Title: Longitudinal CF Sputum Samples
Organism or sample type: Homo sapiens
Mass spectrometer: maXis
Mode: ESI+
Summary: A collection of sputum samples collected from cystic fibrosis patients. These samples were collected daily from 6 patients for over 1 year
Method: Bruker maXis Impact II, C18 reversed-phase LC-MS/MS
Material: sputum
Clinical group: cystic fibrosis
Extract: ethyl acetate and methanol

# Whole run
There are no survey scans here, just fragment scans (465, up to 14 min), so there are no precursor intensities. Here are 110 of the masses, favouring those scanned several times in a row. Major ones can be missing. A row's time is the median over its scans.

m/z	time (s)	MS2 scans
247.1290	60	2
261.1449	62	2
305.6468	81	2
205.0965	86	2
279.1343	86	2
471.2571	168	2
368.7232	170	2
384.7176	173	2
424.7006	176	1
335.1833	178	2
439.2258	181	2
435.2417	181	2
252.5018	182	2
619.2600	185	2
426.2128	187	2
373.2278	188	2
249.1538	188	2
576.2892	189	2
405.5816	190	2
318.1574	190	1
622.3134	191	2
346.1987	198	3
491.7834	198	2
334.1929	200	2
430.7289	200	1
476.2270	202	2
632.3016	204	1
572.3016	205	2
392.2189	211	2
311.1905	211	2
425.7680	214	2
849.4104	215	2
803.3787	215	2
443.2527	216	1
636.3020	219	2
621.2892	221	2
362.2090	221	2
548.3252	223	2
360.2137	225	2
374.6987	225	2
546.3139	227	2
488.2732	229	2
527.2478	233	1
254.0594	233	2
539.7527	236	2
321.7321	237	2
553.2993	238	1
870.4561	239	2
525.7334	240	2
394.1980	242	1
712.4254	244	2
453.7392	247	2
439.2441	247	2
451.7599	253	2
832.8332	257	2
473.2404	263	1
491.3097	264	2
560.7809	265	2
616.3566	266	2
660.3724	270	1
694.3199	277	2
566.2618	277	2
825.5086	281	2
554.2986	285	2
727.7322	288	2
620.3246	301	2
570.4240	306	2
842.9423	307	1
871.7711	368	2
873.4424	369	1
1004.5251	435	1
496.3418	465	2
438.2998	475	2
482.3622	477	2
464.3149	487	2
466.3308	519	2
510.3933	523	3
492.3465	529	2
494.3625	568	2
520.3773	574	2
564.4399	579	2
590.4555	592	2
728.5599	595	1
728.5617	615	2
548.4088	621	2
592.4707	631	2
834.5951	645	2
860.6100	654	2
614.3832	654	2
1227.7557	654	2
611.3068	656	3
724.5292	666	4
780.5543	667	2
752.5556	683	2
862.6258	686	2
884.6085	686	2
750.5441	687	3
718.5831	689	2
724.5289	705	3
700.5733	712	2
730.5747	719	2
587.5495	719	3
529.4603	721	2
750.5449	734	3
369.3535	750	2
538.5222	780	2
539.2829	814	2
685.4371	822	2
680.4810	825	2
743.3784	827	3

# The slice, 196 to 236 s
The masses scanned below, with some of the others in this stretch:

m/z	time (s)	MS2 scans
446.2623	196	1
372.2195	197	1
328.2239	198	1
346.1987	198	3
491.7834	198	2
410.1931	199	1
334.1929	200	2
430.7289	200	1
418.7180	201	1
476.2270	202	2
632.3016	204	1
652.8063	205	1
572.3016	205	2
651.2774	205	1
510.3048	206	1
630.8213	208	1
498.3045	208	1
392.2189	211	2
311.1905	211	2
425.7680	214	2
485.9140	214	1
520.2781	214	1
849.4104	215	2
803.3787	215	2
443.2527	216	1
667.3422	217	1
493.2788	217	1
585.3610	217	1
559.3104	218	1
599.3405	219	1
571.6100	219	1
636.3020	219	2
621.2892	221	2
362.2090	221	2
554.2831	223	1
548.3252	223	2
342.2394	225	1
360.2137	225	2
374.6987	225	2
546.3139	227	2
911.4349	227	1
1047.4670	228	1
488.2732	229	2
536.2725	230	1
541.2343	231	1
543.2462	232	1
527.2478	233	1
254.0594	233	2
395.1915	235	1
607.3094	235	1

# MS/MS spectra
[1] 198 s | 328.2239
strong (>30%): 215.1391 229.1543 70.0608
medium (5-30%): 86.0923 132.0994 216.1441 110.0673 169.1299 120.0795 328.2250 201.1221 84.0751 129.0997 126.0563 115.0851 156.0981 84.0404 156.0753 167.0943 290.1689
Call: [M+H]+ of C16H29N3O4; a weak lead is Ile-Pro-Val, CCC(C)C(N)C(=O)N1CCCC1C(=O)NC(C(=O)O)C(C)C or something close to it.
Candidates for C16H29N3O4 [M+H]+, with the chance of each:
- 27% Ile-Pro-Val, CCC(C)C(N)C(=O)N1CCCC1C(=O)NC(C(=O)O)C(C)C
- 13% Leu-Pro-Val, CC(C)CC(N)C(=O)N1CCCC1C(=O)NC(C(=O)O)C(C)C
- 60% not listed
Peak formulas, by exact mass:
- 215.1391 = C10H19N2O3+ (C6H11NO lost)
- 229.1543 = C11H21N2O3+ (C5H9NO lost)
- 328.2250 = C16H30N3O4+ precursor

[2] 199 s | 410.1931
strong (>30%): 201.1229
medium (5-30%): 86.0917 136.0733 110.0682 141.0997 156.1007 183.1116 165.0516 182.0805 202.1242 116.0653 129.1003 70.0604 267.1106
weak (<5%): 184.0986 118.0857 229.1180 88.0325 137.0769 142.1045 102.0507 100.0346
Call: [M+H]+ of C19H27N3O7; a weak lead is Leu-Asp-Tyr, CC(C)CC(N)C(=O)NC(CC(=O)O)C(=O)NC(Cc1ccc(O)cc1)C(=O)O or something close to it. This scan alone may not settle the call.
Peak formulas, by exact mass:
- 165.0516 = C4H9N2O5+
- 182.0805 = C9H12NO3+
- 201.1229 = C9H17N2O3+

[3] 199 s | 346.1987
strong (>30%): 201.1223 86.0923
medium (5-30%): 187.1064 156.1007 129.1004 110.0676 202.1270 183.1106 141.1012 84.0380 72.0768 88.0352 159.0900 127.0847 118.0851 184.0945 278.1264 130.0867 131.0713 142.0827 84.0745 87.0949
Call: Composition C15H28N3O6+; not identified further. This scan alone may not settle the call.

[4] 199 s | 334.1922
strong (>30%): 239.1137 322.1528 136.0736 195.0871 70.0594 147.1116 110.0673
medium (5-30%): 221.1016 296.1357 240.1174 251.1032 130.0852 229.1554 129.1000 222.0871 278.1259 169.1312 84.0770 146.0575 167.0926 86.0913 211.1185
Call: No confident match or formula.

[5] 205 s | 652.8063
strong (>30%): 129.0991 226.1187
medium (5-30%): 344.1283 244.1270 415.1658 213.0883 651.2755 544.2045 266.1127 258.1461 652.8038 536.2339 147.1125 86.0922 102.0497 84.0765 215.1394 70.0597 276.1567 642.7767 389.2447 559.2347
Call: By mass alone: 147.1125 C6H15N2O2+.

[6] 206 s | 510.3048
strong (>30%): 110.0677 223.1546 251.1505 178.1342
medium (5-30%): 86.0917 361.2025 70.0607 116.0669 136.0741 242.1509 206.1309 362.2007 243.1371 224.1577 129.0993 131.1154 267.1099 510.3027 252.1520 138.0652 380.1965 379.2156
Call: Tentative composition C23H40N7O6+.
Peak formulas, by exact mass:
- 178.1342 = C10H16N3+
- 206.1309 = C13H18O2+•
- 242.1509 = C11H20N3O3+
- 267.1099 = C11H15N4O4+
- 379.2156 = C22H27N4O2+
- 510.3027 = C23H40N7O6+ precursor

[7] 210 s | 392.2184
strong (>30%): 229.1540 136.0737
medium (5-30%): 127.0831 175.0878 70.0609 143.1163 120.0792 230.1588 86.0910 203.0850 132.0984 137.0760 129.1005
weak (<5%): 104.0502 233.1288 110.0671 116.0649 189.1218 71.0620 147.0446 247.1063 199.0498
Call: [M+H]+ of C20H29N3O5; a weak lead is Tyr-Pro-Ile, CCC(C)C(NC(=O)C1CCCN1C(=O)C(N)Cc1ccc(O)cc1)C(=O)O or something close to it.
Candidates for C20H29N3O5 [M+H]+, with the chance of each:
- 10% Tyr-Pro-Ile, CCC(C)C(NC(=O)C1CCCN1C(=O)C(N)Cc1ccc(O)cc1)C(=O)O
- 9% Tyr-Pro-Leu, CC(C)CC(NC(=O)C1CCCN1C(=O)C(N)Cc1ccc(O)cc1)C(=O)O
- 81% not listed
Peak formulas, by exact mass:
- 104.0502 = C7H6N+
- 175.0878 = C10H11N2O+
- 203.0850 = C16H11+
- 229.1540 = C11H21N2O3+ (C9H9NO2 lost)
- 233.1288 = C13H17N2O2+ (C7H13NO3 lost)

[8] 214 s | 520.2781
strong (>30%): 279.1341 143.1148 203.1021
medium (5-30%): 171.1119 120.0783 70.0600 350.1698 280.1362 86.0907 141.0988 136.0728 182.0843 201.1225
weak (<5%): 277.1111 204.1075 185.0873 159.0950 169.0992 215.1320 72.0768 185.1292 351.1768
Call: Ion C25H38N5O7+, likely [M+H]+ of C25H37N5O7; structure open.
Peak formulas, by exact mass:
- 203.1021 = C8H15N2O4+
- 279.1341 = C14H19N2O4+
- 350.1698 = C17H24N3O5+ (C8H14N2O2 lost)

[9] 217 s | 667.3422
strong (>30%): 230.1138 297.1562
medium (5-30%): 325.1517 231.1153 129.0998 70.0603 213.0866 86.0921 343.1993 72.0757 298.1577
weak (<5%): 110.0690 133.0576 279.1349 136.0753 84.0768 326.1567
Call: Tentative composition C29H47N8O10+.
Peak formulas, by exact mass:
- 213.0866 = C9H13N2O4+
- 230.1138 = C9H16N3O4+

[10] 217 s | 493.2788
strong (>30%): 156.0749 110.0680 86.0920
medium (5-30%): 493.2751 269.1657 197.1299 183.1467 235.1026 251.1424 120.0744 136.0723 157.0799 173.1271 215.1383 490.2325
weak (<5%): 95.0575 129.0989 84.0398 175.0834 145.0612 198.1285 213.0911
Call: Tentative composition C23H37N6O6+.
Peak formulas, by exact mass:
- 136.0723 = C3H10N3O3+
- 175.0834 = C5H11N4O3+
- 197.1299 = C10H17N2O2+
- 251.1424 = C18H19O+
- 269.1657 = C17H21N2O+
- 493.2751 = C23H37N6O6+ precursor

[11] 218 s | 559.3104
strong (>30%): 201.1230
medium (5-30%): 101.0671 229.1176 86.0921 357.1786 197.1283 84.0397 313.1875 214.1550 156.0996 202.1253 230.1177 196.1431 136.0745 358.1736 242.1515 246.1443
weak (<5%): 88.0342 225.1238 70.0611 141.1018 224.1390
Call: Ion C24H43N6O9+, likely [M+H]+ of C24H42N6O9; structure open.
Candidates for C24H42N6O9 [M+H]+, with the chance of each:
- 10% CC(C)CC(NC(=O)C(N)CC(=O)O)C(=O)NC(CCC(N)=O)C(=O)NC(CC(C)C)C(=O)NC(C)C(=O)O (in silico)
- 90% not listed
Peak formulas, by exact mass:
- 197.1283 = C10H17N2O2+
- 201.1230 = C9H17N2O3+
- 214.1550 = C10H20N3O2+
- 230.1177 = C14H16NO2+
- 246.1443 = C10H20N3O4+
- 358.1736 = C14H24N5O6+

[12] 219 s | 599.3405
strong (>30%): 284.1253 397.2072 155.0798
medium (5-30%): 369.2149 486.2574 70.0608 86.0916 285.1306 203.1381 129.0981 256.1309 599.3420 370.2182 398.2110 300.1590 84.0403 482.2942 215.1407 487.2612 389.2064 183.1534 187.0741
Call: Tentative composition C27H47N6O9+.
Peak formulas, by exact mass:
- 155.0798 = C5H9N5O+•
- 284.1253 = C12H18N3O5+
- 300.1590 = C18H22NO3+
- 369.2149 = C17H29N4O5+
- 397.2072 = C18H29N4O6+
- 486.2574 = C21H36N5O8+ (C6H11NO lost)
- 599.3420 = C27H47N6O9+ precursor

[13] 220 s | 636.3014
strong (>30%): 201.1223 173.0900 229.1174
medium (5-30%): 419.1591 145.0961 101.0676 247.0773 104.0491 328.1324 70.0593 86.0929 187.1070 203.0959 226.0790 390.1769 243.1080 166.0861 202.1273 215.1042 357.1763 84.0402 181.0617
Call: Ion C28H42N7O10+, likely [M+H]+ of C28H41N7O10; structure open.
Peak formulas, by exact mass:
- 104.0491 = C7H6N+
- 166.0861 = C9H12NO2+
- 181.0617 = C8H9N2O3+
- 215.1042 = C10H11N6+
- 247.0773 = C5H15N2O9+

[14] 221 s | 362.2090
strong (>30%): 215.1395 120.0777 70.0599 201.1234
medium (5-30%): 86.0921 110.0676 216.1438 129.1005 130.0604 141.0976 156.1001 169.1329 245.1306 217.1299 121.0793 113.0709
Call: [M+H]+ of C19H27N3O4; a weak lead is Phe-Pro-Val, CC(C)C(NC(=O)C1CCCN1C(=O)C(N)Cc1ccccc1)C(=O)O or something close to it.
Peak formulas, by exact mass:
- 113.0709 = C5H9N2O+
- 130.0604 = C4H8N3O2+
- 169.1329 = C9H17N2O+ (C10H11NO3 lost)
- 201.1234 = C9H17N2O3+ (C10H11NO lost)
- 215.1395 = C10H19N2O3+ (C9H9NO lost)

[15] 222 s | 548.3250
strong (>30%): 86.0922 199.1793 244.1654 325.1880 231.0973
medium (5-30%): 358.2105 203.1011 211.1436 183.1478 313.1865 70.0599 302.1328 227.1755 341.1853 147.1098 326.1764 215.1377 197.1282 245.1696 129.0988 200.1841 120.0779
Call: Tentative composition C27H50NO8S+. The call may need more than this one scan. Much of the strong signal is not assigned to this ion.

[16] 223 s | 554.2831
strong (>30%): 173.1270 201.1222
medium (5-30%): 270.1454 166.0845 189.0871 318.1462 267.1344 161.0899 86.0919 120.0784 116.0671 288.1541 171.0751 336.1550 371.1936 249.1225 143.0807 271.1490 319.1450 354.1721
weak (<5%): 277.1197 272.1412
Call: Ion C25H40N5O9+, likely [M+H]+ of C25H39N5O9; structure open.
Candidates for C25H39N5O9 [M+H]+, with the chance of each:
- 7% CC(C)CC(NC(=O)C(N)CO)C(=O)NC(CO)C(=O)NC(C(=O)NC(Cc1ccccc1)C(=O)O)C(C)O (in silico)
- 4% CCC(C)C(NC(=O)C(N)CO)C(=O)NC(CO)C(=O)NC(C(=O)NC(Cc1ccccc1)C(=O)O)C(C)O (in silico)
- 89% not listed
Peak formulas, by exact mass:
- 189.0871 = C7H13N2O4+
- 267.1344 = C13H19N2O4+
- 270.1454 = C12H20N3O4+
- 277.1197 = C14H17N2O4+
- 288.1541 = C12H22N3O5+
- 318.1462 = C16H20N3O4+
- 319.1450 = C8H23N4O9+
- 336.1550 = C16H22N3O5+
- 371.1936 = C16H27N4O6+ (C9H13NO3 lost)

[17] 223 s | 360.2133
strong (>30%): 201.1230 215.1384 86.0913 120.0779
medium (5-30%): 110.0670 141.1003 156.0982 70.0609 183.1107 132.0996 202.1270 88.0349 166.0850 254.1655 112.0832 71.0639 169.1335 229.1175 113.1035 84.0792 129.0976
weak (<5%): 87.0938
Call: Ion C16H30N3O6+, likely [M+H]+ of C16H29N3O6; structure open. This scan alone may not settle the call.
Peak formulas, by exact mass:
- 169.1335 = C9H17N2O+ (C7H13NO5 lost)
- 201.1230 = C9H17N2O3+ (C7H13NO3 lost)
- 215.1384 = C10H19N2O3+ (C6H11NO3 lost)
- 229.1175 = C10H17N2O4+ (C6H13NO2 lost)

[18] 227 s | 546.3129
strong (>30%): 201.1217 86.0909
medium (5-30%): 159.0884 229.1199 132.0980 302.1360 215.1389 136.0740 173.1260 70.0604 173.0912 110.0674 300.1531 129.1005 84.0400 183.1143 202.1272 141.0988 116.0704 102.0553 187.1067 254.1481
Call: By mass alone: 116.0704 C5H10NO2+, 102.0553 C4H8NO2+.

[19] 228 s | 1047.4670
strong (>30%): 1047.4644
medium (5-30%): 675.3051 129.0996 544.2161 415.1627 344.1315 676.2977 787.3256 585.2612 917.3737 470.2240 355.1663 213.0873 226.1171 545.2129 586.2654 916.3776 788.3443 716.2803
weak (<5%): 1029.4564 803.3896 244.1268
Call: Losses from the precursor: H2O to 1029.4564.

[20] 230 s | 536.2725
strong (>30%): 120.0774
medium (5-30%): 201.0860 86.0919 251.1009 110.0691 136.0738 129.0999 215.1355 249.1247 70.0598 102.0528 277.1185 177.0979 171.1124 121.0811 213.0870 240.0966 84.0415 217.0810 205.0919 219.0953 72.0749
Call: Ion C25H38N5O8+, likely [M+H]+ of C25H37N5O8; structure open.
Peak formulas, by exact mass:
- 171.1124 = C8H15N2O2+
- 177.0979 = C5H13N4O3+
- 201.0860 = C6H11N5O3+•
- 213.0870 = C9H13N2O4+
- 249.1247 = C13H17N2O3+
- 277.1185 = C14H17N2O4+

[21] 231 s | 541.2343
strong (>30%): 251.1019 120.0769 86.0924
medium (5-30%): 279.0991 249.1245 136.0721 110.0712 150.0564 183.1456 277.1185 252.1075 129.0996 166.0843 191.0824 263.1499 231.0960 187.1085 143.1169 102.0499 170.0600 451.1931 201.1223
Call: Ion C24H37N4O8S+, likely [M+H]+ of C24H36N4O8S; structure open. Class: Polypeptides.
Candidates for C24H36N4O8S [M+H]+, with the chance of each:
- 10% CSCCC(NC(=O)C(CC(C)C)NC(=O)C(Cc1ccc(O)cc1)NC(=O)C(N)CC(=O)O)C(=O)O (in silico)
- 8% CCC(C)C(NC(=O)C(Cc1ccc(O)cc1)NC(=O)C(N)CC(=O)O)C(=O)NC(CCSC)C(=O)O (in silico)
- 82% not listed
Peak formulas, by exact mass:
- 110.0712 = C5H8N3+
- 136.0721 = C3H10N3O3+
- 187.1085 = C8H15N2O3+
- 191.0824 = C10H11N2O2+
- 231.0960 = C13H15N2S+
- 249.1245 = C13H17N2O3+
- 251.1019 = C12H15N2O4+
- 277.1185 = C14H17N2O4+
- 279.0991 = C13H15N2O5+

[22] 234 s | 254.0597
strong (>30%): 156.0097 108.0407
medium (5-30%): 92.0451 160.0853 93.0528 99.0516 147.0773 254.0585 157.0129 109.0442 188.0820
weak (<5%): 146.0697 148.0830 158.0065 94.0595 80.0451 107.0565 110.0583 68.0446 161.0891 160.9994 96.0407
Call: Ion C10H12N3O3S+, likely [M+H]+ of C10H11N3O3S; structure open.

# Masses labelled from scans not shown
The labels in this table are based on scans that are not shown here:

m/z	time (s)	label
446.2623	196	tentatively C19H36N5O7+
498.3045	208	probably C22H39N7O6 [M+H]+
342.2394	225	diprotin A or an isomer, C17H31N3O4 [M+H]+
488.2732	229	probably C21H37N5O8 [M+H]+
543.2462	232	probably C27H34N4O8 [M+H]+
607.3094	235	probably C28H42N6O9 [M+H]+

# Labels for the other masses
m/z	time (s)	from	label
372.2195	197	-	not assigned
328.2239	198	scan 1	tentatively Ile-Pro-Val or an isomer, C16H29N3O4 [M+H]+
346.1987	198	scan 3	probably C15H28N3O6+
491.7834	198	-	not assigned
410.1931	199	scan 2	tentatively Leu-Asp-Tyr or an isomer, C19H27N3O7 [M+H]+
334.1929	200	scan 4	not assigned
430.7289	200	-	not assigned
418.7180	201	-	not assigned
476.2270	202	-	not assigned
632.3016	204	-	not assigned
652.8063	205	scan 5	not assigned
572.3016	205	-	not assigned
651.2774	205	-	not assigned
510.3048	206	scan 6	tentatively C23H40N7O6+
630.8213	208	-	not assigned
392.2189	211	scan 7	tentatively Tyr-Pro-Ile or an isomer, C20H29N3O5 [M+H]+
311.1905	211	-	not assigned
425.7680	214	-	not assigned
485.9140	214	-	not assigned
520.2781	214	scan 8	probably C25H37N5O7 [M+H]+
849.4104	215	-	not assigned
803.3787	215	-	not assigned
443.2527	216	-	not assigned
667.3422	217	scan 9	tentatively C29H47N8O10+
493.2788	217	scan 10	tentatively C23H37N6O6+
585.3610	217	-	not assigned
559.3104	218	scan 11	probably C24H42N6O9 [M+H]+
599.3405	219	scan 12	tentatively C27H47N6O9+
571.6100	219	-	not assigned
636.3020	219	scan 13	probably C28H41N7O10 [M+H]+
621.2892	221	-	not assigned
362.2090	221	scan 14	tentatively Phe-Pro-Val or an isomer, C19H27N3O4 [M+H]+
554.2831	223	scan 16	probably C25H39N5O9 [M+H]+
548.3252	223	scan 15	tentatively C27H50NO8S+ (the spectrum may be mixed)
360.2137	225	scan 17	probably C16H29N3O6 [M+H]+
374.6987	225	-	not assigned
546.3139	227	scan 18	not assigned
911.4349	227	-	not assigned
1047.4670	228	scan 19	not assigned
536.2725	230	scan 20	probably C25H37N5O8 [M+H]+
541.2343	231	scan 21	probably C24H36N4O8S [M+H]+
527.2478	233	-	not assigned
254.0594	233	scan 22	probably C10H11N3O3S [M+H]+
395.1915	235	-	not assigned